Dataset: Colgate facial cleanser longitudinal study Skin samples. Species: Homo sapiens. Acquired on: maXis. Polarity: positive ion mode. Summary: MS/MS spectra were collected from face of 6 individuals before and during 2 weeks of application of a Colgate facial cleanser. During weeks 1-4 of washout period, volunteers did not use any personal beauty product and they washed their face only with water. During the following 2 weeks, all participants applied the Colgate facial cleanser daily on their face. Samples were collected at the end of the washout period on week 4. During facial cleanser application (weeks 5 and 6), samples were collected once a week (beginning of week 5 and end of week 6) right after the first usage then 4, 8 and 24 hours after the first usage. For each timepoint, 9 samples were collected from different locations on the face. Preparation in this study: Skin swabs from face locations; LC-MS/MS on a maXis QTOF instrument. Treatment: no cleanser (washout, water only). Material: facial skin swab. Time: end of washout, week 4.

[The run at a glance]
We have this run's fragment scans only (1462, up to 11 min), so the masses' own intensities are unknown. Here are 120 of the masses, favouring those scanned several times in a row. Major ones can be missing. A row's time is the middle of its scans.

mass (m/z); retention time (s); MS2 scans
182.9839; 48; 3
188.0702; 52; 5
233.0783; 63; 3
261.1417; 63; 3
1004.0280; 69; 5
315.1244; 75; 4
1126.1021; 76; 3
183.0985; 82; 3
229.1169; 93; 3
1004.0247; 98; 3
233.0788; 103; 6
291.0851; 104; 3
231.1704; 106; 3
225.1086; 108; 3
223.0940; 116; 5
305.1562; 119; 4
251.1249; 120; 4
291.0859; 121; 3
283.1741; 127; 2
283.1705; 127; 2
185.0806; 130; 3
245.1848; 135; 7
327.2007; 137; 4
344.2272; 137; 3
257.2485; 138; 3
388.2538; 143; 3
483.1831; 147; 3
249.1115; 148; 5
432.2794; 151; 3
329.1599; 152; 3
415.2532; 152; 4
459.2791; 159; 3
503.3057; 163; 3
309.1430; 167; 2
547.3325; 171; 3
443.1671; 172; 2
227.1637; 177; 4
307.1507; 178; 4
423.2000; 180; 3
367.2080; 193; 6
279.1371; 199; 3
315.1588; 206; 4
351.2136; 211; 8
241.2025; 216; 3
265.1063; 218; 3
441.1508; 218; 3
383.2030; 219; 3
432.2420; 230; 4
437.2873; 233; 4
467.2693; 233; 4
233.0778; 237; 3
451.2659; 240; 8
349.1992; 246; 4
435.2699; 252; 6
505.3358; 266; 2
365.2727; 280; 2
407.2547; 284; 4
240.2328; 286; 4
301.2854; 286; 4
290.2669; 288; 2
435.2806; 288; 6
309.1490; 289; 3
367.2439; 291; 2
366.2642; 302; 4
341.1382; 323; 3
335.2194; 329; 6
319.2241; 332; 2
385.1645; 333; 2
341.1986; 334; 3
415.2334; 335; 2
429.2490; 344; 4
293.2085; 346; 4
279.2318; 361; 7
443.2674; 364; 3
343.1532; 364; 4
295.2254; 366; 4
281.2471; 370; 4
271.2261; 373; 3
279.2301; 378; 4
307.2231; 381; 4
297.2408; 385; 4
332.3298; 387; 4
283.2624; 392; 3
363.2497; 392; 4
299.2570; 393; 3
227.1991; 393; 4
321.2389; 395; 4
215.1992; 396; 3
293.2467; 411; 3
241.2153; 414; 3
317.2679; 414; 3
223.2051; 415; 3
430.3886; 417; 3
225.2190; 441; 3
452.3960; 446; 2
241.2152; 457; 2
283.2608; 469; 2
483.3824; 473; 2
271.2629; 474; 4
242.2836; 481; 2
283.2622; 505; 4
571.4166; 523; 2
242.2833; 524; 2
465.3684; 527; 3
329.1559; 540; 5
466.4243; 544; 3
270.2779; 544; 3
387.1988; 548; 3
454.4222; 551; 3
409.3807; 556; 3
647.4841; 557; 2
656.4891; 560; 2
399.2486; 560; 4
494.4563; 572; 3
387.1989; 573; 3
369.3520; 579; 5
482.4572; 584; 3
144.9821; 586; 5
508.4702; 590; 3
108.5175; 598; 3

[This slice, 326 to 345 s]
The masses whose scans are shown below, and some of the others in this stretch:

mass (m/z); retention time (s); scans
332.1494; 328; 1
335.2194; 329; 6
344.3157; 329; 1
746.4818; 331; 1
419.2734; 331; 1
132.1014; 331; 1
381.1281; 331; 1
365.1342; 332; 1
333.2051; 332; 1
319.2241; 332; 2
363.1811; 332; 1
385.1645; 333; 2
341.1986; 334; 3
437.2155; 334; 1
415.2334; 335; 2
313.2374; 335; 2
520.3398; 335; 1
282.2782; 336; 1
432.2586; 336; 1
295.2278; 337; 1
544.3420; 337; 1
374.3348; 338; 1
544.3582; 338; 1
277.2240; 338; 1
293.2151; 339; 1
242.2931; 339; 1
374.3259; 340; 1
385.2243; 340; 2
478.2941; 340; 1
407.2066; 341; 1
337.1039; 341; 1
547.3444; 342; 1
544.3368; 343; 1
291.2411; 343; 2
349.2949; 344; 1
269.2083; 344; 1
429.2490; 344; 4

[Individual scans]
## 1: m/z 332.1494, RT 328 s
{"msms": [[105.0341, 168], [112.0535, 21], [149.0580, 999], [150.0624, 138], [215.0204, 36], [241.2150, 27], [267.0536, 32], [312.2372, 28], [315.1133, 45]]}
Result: Composition C18H22NO5+; not identified further. A better scan would help confirm this. Some main peaks are unassigned, so the spectrum may be mixed.

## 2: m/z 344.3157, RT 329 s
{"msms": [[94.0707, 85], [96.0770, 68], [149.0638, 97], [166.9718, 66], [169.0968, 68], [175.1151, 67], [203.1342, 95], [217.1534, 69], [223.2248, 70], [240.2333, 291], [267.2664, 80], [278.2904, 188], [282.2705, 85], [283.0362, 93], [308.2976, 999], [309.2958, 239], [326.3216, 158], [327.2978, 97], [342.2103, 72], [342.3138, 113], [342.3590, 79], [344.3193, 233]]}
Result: Composition C20H42NO3+; not identified further.

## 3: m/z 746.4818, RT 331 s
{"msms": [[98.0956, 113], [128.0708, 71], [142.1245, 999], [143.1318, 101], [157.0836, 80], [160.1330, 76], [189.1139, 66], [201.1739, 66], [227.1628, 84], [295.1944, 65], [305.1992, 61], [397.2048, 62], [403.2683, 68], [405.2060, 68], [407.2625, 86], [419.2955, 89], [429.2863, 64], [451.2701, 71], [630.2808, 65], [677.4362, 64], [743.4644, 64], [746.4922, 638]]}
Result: Composition C42H68NO10+; not identified further.

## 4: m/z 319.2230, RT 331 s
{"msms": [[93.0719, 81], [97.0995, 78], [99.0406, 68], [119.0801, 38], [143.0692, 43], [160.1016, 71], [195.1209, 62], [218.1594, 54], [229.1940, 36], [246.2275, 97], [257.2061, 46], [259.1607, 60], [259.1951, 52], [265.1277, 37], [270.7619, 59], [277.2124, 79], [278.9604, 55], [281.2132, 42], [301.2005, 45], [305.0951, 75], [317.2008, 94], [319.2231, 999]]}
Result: Neutral losses: C2H2O to 277.2124. Fragments with one fitting formula: 119.0801 C4H11N2O2+. No formula scored well. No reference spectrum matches.

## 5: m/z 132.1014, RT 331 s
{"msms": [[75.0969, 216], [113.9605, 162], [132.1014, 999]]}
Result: Ion formula probably C6H14NO2+. A better scan would help confirm this.

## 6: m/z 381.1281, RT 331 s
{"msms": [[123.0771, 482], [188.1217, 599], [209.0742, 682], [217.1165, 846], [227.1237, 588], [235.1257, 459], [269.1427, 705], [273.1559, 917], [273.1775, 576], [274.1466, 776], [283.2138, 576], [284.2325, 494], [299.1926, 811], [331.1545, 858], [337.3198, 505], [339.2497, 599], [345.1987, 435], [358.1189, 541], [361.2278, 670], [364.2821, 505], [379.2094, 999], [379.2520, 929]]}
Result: Ion formula probably C20H22NaO6+. A better scan would help confirm this. Some main peaks are unassigned, so the spectrum may be mixed.

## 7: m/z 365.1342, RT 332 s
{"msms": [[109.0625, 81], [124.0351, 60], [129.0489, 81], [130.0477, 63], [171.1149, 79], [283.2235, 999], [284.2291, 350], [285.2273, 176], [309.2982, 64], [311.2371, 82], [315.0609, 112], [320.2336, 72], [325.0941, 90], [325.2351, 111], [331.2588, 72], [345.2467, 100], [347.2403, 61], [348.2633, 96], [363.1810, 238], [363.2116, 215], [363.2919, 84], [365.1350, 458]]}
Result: Ion formula probably C20H22NaO5+. This ion alone may not settle the call. Some main peaks are unassigned, so the spectrum may be mixed.

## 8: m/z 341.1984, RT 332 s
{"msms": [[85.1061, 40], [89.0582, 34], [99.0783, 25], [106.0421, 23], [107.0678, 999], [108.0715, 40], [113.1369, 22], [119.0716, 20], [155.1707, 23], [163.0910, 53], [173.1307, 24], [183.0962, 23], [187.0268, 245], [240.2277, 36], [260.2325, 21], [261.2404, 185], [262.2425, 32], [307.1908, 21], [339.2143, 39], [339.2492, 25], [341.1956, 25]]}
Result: Ion formula probably C15H33O6S+. This ion alone may not settle the call. Some main peaks are unassigned, so the spectrum may be mixed.

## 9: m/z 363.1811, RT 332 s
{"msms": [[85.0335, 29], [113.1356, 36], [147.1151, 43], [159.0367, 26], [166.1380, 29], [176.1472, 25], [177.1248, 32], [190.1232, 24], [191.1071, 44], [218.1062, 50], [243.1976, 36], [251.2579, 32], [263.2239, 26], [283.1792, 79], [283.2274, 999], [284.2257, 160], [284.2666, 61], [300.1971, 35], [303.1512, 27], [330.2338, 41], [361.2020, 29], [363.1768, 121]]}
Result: Ion formula probably C15H32NaO6S+. A better scan would help confirm this. Some main peaks are unassigned, so the spectrum may be mixed.

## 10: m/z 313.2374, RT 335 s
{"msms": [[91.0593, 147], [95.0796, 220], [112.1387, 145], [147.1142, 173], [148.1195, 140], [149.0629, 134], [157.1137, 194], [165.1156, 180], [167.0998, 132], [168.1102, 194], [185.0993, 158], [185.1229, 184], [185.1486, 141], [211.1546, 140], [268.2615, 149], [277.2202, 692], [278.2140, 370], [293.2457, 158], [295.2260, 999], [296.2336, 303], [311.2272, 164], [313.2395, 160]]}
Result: Ion formula probably C18H33O4+. Some main peaks are unassigned, so the spectrum may be mixed.

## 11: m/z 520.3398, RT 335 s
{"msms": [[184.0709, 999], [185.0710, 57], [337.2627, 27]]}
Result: Composition C26H51NO7P+; not identified further. A better scan would help confirm this.

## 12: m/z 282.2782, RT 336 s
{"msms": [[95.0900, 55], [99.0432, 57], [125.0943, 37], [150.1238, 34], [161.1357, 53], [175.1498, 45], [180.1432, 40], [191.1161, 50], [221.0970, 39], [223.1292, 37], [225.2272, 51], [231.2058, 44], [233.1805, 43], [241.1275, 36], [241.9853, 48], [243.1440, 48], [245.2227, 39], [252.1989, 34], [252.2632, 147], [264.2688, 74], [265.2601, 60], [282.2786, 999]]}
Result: C18H36NO+; most likely C18H35NO as [M+H]+. No structure assigned.

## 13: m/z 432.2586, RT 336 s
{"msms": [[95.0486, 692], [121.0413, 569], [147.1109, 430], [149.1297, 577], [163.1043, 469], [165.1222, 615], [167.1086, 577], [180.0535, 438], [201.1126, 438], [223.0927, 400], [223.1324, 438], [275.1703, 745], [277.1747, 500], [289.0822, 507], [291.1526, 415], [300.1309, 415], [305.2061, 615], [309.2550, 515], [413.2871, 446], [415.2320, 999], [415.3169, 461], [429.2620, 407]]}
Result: Neutral losses: NH3 to 415.2320. Fragments with one fitting formula: 165.1222 C6H17N2O3+. No formula scored well. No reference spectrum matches.

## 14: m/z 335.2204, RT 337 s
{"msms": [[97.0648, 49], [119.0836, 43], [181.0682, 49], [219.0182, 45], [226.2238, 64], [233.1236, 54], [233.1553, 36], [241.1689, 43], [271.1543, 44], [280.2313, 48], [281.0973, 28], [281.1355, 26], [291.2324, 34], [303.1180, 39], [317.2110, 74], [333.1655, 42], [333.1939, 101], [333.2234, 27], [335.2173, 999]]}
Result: Ion formula probably C18H32NaO4+. This ion alone may not settle the call.

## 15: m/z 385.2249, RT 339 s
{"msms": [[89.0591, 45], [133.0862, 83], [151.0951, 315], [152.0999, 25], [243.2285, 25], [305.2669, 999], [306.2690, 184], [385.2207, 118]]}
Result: Tentatively 2-[2-(2-undecoxyethoxy)ethoxy]ethyl hydrogen sulfate, CCCCCCCCCCCOCCOCCOCCOS(=O)(=O)O or a related isomer (C17H36O7S, [M+H]+). Estimated probability 0.62.
Assigned peaks: 89.0591 = C4H9O2+; 133.0862 = C6H13O3+; 151.0951 = C6H15O4+; 305.2669 = C17H37O4+ (SO3 lost); 385.2207 = C17H37O7S+ (precursor)

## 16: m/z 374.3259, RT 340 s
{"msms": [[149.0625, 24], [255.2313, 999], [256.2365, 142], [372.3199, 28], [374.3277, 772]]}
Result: Ion formula probably C21H44NO4+. A better scan would help confirm this. Estimated probability 0.88.
Assigned peaks: 255.2313 = C16H31O2+; 374.3277 = C21H44NO4+ (precursor)

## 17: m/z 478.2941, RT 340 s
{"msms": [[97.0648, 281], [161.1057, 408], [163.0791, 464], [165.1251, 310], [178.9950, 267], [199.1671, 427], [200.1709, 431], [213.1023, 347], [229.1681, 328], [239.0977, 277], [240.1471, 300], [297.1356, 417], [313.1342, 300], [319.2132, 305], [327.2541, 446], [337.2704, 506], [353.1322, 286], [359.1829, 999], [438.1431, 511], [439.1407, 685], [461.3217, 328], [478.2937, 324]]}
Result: Ion formula probably C23H45NO7P+. A better scan would help confirm this.

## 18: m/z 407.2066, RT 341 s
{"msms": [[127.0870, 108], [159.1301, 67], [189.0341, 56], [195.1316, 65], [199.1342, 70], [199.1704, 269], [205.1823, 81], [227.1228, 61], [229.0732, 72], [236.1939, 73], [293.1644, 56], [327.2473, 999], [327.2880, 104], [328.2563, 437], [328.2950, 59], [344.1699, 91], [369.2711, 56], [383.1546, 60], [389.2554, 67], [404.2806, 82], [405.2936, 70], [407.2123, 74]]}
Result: Comes out with scan 15, and together they fit one molecule, C17H36O7S, as [M+H]+ there and [M+Na]+ here. The ion is then C17H36NaO7S+.

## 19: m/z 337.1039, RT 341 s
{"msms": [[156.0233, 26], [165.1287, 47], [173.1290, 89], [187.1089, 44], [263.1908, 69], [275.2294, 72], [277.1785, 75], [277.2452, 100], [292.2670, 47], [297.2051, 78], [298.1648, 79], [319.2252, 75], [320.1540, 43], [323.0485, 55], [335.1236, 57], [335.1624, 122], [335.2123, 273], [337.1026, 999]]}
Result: Ion formula probably C18H18NaO5+. This ion alone may not settle the call.

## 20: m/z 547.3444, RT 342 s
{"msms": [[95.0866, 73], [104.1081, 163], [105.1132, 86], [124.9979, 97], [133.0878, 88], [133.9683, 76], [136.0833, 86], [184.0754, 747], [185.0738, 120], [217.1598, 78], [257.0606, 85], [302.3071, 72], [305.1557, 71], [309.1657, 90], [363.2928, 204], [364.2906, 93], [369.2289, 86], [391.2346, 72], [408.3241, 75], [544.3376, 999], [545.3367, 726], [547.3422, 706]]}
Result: Fragments with one fitting formula: 105.1132 C3H13N4+, 104.1081 C5H14NO+, 95.0866 C7H11+. Commonly read as 104.1081 (choline), though other structures fit. No formula scored well. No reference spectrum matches.

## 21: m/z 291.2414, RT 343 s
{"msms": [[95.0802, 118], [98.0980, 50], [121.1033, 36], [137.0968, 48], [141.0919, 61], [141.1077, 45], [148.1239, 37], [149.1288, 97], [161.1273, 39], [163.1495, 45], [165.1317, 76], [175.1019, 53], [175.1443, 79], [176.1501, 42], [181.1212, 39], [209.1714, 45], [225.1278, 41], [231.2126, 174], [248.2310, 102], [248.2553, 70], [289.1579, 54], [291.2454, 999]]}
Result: No formula scored well. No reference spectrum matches.

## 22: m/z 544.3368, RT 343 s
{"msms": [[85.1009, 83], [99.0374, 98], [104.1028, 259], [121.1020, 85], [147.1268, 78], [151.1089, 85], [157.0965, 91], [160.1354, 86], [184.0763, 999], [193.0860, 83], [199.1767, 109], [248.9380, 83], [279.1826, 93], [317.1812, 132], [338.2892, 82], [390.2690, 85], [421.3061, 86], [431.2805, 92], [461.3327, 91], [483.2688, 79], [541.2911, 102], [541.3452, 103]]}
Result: Ion formula probably C28H51NO7P+. Estimated probability 0.83.
Assigned peaks: 85.1009 = C6H13+; 121.1020 = C9H13+; 184.0763 = C12H10NO+; 193.0860 = C11H13O3+; 421.3061 = C22H46O5P+

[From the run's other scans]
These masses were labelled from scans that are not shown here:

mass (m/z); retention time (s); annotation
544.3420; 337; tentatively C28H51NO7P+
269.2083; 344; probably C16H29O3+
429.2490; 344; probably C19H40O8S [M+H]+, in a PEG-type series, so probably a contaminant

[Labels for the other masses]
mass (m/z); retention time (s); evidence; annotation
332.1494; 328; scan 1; probably C18H22NO5+ (the spectrum may be mixed)
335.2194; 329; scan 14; tentatively C18H32NaO4+
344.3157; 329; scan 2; probably C20H42NO3+
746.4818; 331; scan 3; probably C42H68NO10+
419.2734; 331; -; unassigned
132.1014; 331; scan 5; tentatively C6H14NO2+
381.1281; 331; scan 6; tentatively C20H22NaO6+ (the spectrum may be mixed)
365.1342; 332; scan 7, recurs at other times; tentatively C20H22NaO5+ (the spectrum may be mixed) (perhaps background, or a peak's tail)
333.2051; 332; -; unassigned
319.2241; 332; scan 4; unassigned
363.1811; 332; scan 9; tentatively C15H32NaO6S+ (the spectrum may be mixed)
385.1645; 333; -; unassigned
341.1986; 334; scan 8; tentatively C15H33O6S+ (the spectrum may be mixed), in a PEG-type series, so probably a contaminant
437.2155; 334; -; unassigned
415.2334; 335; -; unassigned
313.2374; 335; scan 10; tentatively C18H33O4+ (the spectrum may be mixed)
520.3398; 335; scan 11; probably C26H51NO7P+
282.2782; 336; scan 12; probably C18H35NO [M+H]+
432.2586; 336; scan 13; unassigned
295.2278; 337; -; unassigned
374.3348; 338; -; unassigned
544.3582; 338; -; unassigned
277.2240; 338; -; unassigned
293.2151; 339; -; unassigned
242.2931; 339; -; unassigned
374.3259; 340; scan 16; tentatively C21H44NO4+
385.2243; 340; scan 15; tentatively 2-[2-(2-undecoxyethoxy)ethoxy]ethyl hydrogen sulfate or an isomer, C17H36O7S [M+H]+, usually a lab contaminant
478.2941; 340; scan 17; tentatively C23H45NO7P+
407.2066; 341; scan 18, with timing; probably [M+Na]+ of the molecule that gives 385.2243 (C17H36O7S), usually a lab contaminant
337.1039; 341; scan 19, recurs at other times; tentatively C18H18NaO5+ (perhaps background, or a peak's tail)
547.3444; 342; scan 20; unassigned
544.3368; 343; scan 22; tentatively C28H51NO7P+
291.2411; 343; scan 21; unassigned
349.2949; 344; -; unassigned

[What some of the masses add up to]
- At 340 s, 2 masses probably come from one molecule, tentatively 2-[2-(2-undecoxyethoxy)ethoxy]ethyl hydrogen sulfate or an isomer (C17H36O7S), usually a lab contaminant: 385.2243 [M+H]+ and 407.2066 [M+Na]+.